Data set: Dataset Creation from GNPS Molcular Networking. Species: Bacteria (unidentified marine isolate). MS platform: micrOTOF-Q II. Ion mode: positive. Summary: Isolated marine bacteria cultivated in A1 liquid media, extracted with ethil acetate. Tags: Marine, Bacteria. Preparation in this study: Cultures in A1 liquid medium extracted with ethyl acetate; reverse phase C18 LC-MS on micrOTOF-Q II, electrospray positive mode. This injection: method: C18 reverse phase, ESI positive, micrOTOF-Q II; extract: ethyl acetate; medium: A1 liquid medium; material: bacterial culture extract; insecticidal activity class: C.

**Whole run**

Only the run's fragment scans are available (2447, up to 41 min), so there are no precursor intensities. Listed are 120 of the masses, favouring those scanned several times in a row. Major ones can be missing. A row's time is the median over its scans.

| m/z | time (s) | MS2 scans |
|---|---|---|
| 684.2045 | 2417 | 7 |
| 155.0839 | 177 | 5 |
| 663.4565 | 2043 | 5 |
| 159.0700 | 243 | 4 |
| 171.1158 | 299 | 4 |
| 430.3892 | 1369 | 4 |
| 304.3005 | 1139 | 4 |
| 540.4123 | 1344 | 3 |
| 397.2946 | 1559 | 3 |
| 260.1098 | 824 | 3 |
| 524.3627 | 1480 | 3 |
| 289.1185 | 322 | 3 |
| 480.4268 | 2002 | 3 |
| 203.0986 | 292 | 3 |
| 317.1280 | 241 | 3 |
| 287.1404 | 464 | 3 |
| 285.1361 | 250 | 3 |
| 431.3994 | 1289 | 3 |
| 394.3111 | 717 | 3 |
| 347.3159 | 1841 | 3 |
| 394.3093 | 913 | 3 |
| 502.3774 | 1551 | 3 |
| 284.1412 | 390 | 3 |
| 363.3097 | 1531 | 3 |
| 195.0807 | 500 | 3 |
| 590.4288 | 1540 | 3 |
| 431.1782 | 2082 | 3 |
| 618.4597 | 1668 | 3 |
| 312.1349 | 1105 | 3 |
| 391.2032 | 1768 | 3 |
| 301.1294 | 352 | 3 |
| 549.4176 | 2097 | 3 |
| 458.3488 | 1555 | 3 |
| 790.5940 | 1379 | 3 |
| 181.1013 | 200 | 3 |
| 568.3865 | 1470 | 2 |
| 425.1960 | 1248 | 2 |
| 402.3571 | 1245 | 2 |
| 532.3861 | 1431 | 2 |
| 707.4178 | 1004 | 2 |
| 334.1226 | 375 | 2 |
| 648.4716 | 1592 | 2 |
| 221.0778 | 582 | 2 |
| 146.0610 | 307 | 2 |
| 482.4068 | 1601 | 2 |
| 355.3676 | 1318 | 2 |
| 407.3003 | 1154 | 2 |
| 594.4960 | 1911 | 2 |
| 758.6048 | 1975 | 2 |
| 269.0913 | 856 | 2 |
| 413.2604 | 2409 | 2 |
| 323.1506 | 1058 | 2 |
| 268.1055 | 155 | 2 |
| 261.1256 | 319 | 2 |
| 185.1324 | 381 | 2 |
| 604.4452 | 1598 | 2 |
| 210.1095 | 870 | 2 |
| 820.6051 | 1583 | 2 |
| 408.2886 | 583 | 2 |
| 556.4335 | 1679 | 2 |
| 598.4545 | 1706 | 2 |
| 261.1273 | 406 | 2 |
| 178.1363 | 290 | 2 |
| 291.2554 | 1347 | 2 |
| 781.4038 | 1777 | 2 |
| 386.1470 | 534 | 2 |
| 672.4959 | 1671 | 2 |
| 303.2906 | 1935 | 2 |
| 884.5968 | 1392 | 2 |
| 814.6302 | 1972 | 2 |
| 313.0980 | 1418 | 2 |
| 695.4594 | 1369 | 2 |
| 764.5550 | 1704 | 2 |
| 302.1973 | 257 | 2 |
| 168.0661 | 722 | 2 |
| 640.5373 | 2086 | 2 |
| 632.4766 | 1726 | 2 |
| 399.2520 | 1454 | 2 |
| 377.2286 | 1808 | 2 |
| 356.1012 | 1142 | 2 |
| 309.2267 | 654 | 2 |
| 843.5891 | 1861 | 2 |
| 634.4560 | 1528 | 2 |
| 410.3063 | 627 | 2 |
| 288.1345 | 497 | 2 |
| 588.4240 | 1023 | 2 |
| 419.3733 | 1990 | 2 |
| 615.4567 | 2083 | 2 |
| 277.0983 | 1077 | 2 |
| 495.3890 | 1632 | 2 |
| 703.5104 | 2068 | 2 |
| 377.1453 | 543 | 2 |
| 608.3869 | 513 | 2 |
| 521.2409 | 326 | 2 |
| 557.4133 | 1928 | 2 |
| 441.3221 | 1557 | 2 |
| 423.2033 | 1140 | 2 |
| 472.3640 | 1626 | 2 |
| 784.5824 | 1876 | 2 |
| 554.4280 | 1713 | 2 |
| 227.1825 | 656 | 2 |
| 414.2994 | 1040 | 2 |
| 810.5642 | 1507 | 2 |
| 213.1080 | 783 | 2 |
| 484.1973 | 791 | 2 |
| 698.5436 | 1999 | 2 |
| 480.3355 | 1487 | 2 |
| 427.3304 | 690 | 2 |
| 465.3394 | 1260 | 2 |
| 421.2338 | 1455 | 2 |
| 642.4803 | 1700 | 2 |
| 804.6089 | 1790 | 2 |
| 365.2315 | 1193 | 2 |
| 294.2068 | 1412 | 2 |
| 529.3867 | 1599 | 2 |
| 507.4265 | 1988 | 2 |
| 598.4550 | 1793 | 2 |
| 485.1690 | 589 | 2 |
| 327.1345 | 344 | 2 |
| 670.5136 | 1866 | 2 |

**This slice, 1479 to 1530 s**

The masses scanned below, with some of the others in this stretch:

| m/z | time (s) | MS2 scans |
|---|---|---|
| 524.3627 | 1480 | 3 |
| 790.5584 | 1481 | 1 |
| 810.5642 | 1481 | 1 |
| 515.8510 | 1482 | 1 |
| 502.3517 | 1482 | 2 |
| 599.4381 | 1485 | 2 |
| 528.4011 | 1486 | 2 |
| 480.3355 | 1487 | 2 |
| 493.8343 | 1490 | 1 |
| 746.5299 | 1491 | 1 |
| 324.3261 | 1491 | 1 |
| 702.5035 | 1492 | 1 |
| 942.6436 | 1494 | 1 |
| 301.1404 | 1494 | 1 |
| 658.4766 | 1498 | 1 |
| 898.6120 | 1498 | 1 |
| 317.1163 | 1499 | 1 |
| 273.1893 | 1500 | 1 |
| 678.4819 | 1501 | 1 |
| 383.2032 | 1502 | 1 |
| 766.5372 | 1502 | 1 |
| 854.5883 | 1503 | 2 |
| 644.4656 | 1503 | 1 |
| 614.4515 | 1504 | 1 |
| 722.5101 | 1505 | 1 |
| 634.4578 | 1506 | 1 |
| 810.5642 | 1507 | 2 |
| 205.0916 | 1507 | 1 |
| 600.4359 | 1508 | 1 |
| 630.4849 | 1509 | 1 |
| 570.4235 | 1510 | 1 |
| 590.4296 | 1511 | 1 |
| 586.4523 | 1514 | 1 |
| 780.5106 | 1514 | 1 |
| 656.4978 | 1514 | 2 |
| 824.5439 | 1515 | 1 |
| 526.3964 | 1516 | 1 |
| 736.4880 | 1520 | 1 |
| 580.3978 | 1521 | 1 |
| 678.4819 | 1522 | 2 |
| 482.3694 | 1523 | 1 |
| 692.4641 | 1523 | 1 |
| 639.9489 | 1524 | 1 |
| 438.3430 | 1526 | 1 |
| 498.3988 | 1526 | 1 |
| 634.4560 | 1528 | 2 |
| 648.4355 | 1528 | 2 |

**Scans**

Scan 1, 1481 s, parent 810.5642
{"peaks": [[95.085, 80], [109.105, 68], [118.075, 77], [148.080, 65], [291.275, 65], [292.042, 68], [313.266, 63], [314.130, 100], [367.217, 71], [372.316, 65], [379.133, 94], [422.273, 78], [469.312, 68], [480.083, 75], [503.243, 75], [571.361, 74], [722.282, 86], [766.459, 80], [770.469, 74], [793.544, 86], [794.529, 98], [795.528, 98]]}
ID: Tentative composition C41H80NO14+. A better scan would help confirm this.
Peak formulas, by exact mass: 95.085: C7H11+ | 292.042: C13H10NO7+ | 422.273: C20H40NO8+ | 571.361: C27H55O12+ | 794.529: C40H76NO14+ (CH4 lost)

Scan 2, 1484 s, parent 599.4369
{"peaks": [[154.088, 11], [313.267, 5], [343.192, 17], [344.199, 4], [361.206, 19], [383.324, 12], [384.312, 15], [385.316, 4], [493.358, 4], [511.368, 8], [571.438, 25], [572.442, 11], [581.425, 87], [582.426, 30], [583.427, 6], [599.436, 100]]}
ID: Neutral losses: H2O to 581.425, CO to 571.438.

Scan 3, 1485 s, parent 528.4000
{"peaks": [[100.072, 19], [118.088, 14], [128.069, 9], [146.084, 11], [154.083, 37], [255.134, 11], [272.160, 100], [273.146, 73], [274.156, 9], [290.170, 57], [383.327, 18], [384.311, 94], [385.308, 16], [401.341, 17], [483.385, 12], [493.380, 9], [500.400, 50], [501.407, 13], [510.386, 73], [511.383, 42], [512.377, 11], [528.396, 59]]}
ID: C28H54N3O6+; most likely C28H53N3O6 as [M+H]+. No structure assigned.
Peak formulas, by exact mass: 128.069: C6H10NO2+ | 154.083: C3H12N3O4+ | 272.160: C12H22N3O4+ | 384.311: C22H42NO4+ | 401.341: C27H45O2+ | 500.400: C27H54N3O5+ (CO lost) | 510.386: C28H52N3O5+ (H2O lost) | 528.396: precursor

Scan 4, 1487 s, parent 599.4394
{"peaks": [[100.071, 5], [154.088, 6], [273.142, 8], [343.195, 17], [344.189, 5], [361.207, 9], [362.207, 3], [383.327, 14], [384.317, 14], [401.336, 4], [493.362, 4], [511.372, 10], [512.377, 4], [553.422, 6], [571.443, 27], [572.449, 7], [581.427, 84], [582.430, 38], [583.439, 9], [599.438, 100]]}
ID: Neutral losses: H2O to 581.427, CO to 571.443. Ranked ion formulas (unconfirmed): C31H59N4O7+ 0.10.

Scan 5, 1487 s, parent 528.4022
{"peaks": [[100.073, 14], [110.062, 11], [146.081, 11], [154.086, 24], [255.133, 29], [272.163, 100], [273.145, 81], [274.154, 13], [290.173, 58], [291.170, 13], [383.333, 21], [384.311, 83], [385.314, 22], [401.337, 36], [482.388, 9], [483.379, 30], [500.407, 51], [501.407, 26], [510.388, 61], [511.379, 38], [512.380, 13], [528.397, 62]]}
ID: C28H54N3O6+; most likely C28H53N3O6 as [M+H]+. No structure assigned.
Peak formulas, by exact mass: 146.081: C6H12NO3+ | 154.086: C8H12NO2+ | 255.133: C12H19N2O4+ | 272.163: C17H22NO2+ | 274.154: C15H20N3O2+ | 383.333: C27H43O+ | 384.311: C22H42NO4+ | 482.388: C27H52N3O4+ (CH2O2 lost) | 483.379: C27H51N2O5+ (CH3NO lost) | 500.407: C27H54N3O5+ (CO lost) | 510.388: C28H52N3O5+ (H2O lost) | 528.397: precursor

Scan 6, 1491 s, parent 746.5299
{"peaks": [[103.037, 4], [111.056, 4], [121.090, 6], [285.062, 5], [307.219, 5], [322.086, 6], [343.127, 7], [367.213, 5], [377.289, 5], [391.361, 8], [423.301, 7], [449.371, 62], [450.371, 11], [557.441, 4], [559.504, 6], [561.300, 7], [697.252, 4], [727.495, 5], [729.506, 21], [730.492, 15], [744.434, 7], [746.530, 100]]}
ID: Neutral losses: NH3 to 729.506. By mass alone: 111.056 C5H7N2O+, 103.037 C4H7O3+. Ranked ion formulas (unconfirmed): C40H73N3NaO8+ 0.08.

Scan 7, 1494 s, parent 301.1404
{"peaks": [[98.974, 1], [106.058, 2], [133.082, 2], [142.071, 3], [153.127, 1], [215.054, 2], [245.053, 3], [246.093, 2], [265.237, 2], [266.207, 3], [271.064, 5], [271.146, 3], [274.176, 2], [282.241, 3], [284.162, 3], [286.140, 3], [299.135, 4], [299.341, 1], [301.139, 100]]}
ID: Ion formula C16H22NaO4+; adduct and structure open. This ion alone may not settle the call.

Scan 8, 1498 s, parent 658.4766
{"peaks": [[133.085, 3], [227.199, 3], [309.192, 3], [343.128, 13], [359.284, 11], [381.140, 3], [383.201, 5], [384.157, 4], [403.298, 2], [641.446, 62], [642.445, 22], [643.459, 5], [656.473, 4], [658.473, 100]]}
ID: Neutral losses: NH3 to 641.446. Ranked ion formulas (unconfirmed): C38H64N3O6+ 0.17.

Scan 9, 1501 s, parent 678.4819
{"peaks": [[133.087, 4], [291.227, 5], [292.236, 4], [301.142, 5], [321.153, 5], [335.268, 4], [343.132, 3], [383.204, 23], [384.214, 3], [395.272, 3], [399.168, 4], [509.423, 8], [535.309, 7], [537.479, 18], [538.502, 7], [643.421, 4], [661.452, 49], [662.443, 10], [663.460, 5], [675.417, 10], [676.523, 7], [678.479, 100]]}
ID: Tentative composition C35H68NO11+. A better scan would help confirm this.
Peak formulas, by exact mass: 301.142: C18H21O4+ | 321.153: C14H25O8+ | 335.268: C25H35+ | 509.423: C31H57O5+ | 535.309: C26H47O11+ | 661.452: C35H65O11+ (NH3 lost) | 662.443: C34H64NO11+ (CH4 lost) | 678.479: precursor

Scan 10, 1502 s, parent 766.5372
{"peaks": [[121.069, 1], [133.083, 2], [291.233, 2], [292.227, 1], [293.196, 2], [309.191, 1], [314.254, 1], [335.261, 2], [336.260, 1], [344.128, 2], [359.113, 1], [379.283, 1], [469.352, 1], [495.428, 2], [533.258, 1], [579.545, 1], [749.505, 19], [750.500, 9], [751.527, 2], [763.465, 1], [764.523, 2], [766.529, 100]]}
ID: Tentative composition C39H76NO13+. A better scan would help confirm this.
Peak formulas, by exact mass: 133.083: C6H13O3+ | 291.233: C19H31O2+ | 292.227: C18H30NO2+ | 293.196: C14H29O6+ | 309.191: C14H29O7+ | 379.283: C23H39O4+ | 469.352: C27H49O6+ | 749.505: C39H73O13+ (NH3 lost) | 750.500: C38H72NO13+ (CH4 lost)

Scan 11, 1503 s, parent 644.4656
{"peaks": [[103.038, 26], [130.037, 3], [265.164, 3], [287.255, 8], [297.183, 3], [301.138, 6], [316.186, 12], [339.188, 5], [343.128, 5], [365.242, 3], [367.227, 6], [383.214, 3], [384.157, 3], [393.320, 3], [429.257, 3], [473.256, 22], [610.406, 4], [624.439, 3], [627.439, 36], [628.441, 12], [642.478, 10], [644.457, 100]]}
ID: Neutral losses: NH3 to 627.439. By mass alone: 103.038 C4H7O3+. Ranked ion formulas (unconfirmed): C35H67NO7P+ 0.40; C34H66N3O6S+ 0.20.

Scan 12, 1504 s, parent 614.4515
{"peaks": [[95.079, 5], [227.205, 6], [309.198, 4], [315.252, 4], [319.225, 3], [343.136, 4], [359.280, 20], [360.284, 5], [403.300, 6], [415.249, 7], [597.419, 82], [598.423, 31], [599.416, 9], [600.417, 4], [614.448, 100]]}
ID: Tentative composition C30H64NO11+. The call may need more than this one scan.
Peak formulas, by exact mass: 315.252: C18H35O4+ | 319.225: C20H31O3+ | 415.249: C18H39O10+ | 597.419: C30H61O11+ (NH3 lost)
Structure candidates for C30H60O11 [M+NH4]+, most likely first: CCCCCCCCCCCC(=O)OCCOCCOCCOCCOCCOCCOCCOCCOCCO: 45% | none of these: 55%

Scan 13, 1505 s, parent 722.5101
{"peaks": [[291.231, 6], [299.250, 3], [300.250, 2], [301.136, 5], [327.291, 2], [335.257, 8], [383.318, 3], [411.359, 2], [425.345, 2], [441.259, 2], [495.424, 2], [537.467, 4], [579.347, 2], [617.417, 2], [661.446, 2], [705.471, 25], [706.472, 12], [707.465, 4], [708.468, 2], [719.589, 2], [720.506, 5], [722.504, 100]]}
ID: Tentative composition C37H72NO12+. A better scan would help confirm this.
Peak formulas, by exact mass: 291.231: C19H31O2+ | 300.250: C17H34NO3+ | 335.257: C21H35O3+ | 617.417: C33H61O10+ | 661.446: C35H65O11+ (C2H7NO lost) | 705.471: C37H69O12+ (NH3 lost) | 722.504: precursor

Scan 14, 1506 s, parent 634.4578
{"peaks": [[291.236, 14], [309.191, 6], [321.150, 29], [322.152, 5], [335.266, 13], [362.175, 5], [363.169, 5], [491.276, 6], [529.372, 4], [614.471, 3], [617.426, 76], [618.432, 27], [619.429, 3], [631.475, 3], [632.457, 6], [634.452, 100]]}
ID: [M+NH4]+ of C33H60O10; a weak lead is Nonoxynol-9, CCCCCCCCCc1ccc(OCCOCCOCCOCCOCCOCCOCCOCCOCCO)cc1 or something close to it. A better scan would help confirm this.
Peak formulas, by exact mass: 309.191: C14H29O7+ | 529.372: C29H53O8+ | 617.426: C33H61O10+ (NH3 lost) | 634.452: precursor
Structure candidates for C33H60O10 [M+NH4]+, most likely first: Nonoxynol-9, CCCCCCCCCc1ccc(OCCOCCOCCOCCOCCOCCOCCOCCOCCO)cc1: 38% | CCC(C)CCC(CC)c1ccc(OCCOCCOCCOCCOCCOCCOCCOCCOCCO)cc1: 5% | CCC(C)CC(C)(CC)c1ccc(OCCOCCOCCOCCOCCOCCOCCOCCOCCO)cc1: 5% | none of these: 52%

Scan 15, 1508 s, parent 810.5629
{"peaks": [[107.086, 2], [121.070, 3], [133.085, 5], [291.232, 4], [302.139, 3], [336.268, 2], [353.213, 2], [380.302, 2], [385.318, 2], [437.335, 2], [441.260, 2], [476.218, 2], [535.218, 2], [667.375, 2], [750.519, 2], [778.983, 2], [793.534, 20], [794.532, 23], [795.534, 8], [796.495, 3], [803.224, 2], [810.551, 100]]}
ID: C41H80NO14+; most likely C41H76O14 as [M+NH4]+. No structure assigned. A better scan would help confirm this.
Peak formulas, by exact mass: 107.086: C8H11+ | 133.085: C6H13O3+ | 291.232: C19H31O2+ | 302.139: C17H20NO4+ | 336.268: C24H34N+ | 380.302: C19H42NO6+ | 437.335: C30H45O2+ | 793.534: C41H77O14+ (NH3 lost) | 810.551: precursor
Structure candidates for C41H76O14 [M+NH4]+, most likely first: CCCCCCCCCc1ccc(OCCOCCOCCOCCOCCOCCOCCOCCOCCOCCOCCOCCOCCO)cc1: 37% | CCC(C)CCC(CC)c1ccc(OCCOCCOCCOCCOCCOCCOCCOCCOCCOCCOCCOCCOCCO)cc1: 3% | none of these: 60%

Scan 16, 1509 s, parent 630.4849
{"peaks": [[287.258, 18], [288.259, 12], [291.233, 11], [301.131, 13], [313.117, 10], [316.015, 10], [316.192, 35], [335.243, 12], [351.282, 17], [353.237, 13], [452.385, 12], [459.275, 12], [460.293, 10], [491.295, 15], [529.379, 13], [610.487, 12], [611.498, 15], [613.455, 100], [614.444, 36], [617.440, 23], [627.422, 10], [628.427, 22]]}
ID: Tentative composition C31H68NO11+. A better scan would help confirm this.
Peak formulas, by exact mass: 287.258: C17H35O3+ | 291.233: C19H31O2+ | 316.192: C19H26NO3+ | 335.243: C17H35O6+ | 459.275: C20H43O11+ | 613.455: C31H65O11+ (NH3 lost) | 614.444: C30H64NO11+ (CH4 lost)

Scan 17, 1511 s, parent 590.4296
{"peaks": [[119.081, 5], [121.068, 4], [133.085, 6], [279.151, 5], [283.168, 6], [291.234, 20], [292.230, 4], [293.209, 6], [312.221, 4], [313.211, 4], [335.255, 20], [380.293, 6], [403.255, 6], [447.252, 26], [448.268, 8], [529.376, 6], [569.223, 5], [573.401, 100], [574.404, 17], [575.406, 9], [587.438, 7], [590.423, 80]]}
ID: Tentative composition C31H60NO9+.
Peak formulas, by exact mass: 283.168: C19H23O2+ | 293.209: C18H29O3+ | 447.252: C22H39O9+ | 529.376: C29H53O8+ (C2H7NO lost) | 573.401: C31H57O9+ (NH3 lost) | 590.423: precursor
Structure candidates for C31H56O9 [M+NH4]+, most likely first: CCCCCCCCCc1ccc(OCCOCCOCCOCCOCCOCCOCCOCCO)cc1: 13% | CCCCCCC(C)(C)c1ccc(OCCOCCOCCOCCOCCOCCOCCOCCO)cc1: 7% | none of these: 80%

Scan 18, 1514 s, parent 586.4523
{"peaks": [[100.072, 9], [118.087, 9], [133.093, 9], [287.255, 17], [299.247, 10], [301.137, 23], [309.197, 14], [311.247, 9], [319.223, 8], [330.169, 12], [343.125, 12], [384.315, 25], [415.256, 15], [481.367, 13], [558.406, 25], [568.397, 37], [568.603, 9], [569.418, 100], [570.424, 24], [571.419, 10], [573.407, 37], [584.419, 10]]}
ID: Tentative composition C29H64NO10+. A better scan would help confirm this.

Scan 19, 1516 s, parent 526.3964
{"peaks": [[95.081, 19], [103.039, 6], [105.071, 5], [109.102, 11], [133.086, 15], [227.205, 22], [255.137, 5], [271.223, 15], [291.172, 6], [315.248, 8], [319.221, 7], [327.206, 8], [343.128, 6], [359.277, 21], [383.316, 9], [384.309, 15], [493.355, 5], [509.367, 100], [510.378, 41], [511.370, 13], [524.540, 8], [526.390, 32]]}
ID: Neutral losses: NH3 to 509.367. By mass alone: 109.102 C8H13+. Ranked ion formulas (unconfirmed): C30H53N3NaO3+ 0.11.

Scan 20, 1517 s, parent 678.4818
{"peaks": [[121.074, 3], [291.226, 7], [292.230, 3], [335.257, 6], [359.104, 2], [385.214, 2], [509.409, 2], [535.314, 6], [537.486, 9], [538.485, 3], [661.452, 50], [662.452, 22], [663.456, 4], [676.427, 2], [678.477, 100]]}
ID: Tentative composition C35H68NO11+. A better scan would help confirm this.
Peak formulas, by exact mass: 335.257: C21H35O3+ | 535.314: C26H47O11+ | 537.486: C34H65O4+ | 538.485: C33H64NO4+ | 661.452: C35H65O11+ (NH3 lost) | 662.452: C34H64NO11+ (CH4 lost) | 678.477: precursor

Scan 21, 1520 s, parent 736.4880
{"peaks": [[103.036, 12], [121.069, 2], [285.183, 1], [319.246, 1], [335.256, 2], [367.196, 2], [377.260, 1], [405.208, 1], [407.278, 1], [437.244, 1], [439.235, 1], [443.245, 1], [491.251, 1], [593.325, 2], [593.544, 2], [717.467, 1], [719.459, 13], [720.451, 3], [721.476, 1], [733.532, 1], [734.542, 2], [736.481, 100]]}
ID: Neutral losses: NH3 to 719.459. Ranked ion formulas (unconfirmed): C43H66N3O7+ 0.19.

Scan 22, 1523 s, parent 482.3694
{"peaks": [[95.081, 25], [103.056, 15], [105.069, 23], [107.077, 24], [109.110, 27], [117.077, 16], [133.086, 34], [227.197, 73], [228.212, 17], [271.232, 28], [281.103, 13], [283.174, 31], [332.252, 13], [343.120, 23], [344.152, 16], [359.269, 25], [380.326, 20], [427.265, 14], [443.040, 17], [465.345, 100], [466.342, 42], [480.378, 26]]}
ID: Ranked ion formulas (unconfirmed): C28H49N3NaO2+ 0.10.

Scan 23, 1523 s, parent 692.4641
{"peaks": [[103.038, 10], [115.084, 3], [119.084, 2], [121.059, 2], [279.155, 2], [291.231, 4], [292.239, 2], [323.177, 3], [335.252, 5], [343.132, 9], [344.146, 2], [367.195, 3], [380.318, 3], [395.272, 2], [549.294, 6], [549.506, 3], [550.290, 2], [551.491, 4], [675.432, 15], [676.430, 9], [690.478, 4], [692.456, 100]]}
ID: Neutral losses: NH3 to 675.432. By mass alone: 103.038 C4H7O3+.

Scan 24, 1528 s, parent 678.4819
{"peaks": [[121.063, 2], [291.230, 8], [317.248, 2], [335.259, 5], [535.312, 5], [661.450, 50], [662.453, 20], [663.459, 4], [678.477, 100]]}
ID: C35H68NO11+; most likely C35H64O11 as [M+NH4]+. No structure assigned.
Peak formulas, by exact mass: 121.063: C8H9O+ | 291.230: C19H31O2+ | 317.248: C21H33O2+ | 335.259: C21H35O3+ | 535.312: C26H47O11+ | 661.450: C35H65O11+ (NH3 lost) | 678.477: precursor
Structure candidates for C35H64O11 [M+NH4]+, most likely first: CCCCCCCCCc1ccc(OCCOCCOCCOCCOCCOCCOCCOCCOCCOCCO)cc1: 49% | CC(C)CCCCCCc1ccc(OCCOCCOCCOCCOCCOCCOCCOCCOCCOCCO)cc1: 4% | CCCCCCCCCc1ccccc1OCCOCCOCCOCCOCCOCCOCCOCCOCCOCCO: 4% | CC(C)C(C)CC(C)(C)c1ccc(OCCOCCOCCOCCOCCOCCOCCOCCOCCOCCO)cc1: 4% | CCCCCCC(C)(C)c1ccc(OCCOCCOCCOCCOCCOCCOCCOCCOCCOCCO)cc1: 4% | none of these: 35%

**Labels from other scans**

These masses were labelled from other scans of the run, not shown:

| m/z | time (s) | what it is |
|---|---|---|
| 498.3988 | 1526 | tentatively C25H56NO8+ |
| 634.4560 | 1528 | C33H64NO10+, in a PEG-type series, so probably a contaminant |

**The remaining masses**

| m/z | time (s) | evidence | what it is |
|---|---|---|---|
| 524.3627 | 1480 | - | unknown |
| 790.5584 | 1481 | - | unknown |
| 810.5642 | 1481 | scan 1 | tentatively C41H80NO14+, in a PEG-type series, so probably a contaminant |
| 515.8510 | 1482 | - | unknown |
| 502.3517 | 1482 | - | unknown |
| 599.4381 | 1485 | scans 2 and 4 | unknown |
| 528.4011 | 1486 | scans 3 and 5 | probably C28H53N3O6 [M+H]+ |
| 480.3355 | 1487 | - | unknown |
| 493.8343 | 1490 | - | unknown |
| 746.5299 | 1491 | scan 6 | unknown |
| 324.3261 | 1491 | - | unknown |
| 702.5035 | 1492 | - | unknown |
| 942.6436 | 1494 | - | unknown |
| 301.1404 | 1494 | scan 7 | probably C16H22NaO4+ |
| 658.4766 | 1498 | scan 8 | unknown |
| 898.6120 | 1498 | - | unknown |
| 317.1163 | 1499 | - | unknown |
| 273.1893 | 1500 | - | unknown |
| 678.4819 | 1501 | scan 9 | tentatively C35H68NO11+ |
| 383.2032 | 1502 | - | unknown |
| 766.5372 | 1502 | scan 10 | tentatively C39H76NO13+, in a PEG-type series, so probably a contaminant |
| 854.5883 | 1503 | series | likely a PEG-type polymer or detergent, in a series with steps of C2H4O |
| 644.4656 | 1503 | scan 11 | unknown |
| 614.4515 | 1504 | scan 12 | tentatively C30H64NO11+ |
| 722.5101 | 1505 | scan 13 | tentatively C37H72NO12+, in a PEG-type series, so probably a contaminant |
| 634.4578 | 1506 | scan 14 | tentatively Nonoxynol-9 or an isomer, C33H60O10 [M+NH4]+, usually a lab contaminant |
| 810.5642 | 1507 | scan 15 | probably C41H76O14 [M+NH4]+, in a PEG-type series, so probably a contaminant |
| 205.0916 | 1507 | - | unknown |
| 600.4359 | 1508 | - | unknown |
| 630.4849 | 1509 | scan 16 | tentatively C31H68NO11+ |
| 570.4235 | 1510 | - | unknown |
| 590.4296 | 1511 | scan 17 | tentatively C31H60NO9+, in a PEG-type series, so probably a contaminant |
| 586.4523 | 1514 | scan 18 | tentatively C29H64NO10+ |
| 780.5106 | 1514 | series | likely a PEG-type polymer or detergent, in a series with steps of C2H4O |
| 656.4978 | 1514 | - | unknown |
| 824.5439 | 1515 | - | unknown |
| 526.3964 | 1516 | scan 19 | unknown |
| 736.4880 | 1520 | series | likely a PEG-type polymer or detergent, in a series with steps of C2H4O |
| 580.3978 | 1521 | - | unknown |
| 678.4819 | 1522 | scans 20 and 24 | probably C35H64O11 [M+NH4]+, in a PEG-type series, so probably a contaminant |
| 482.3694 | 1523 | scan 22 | unknown |
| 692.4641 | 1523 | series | likely a PEG-type polymer or detergent, in a series with steps of C2H4O |
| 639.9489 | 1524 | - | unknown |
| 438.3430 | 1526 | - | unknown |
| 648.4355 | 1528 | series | likely a PEG-type polymer or detergent, in a series with steps of C2H4O |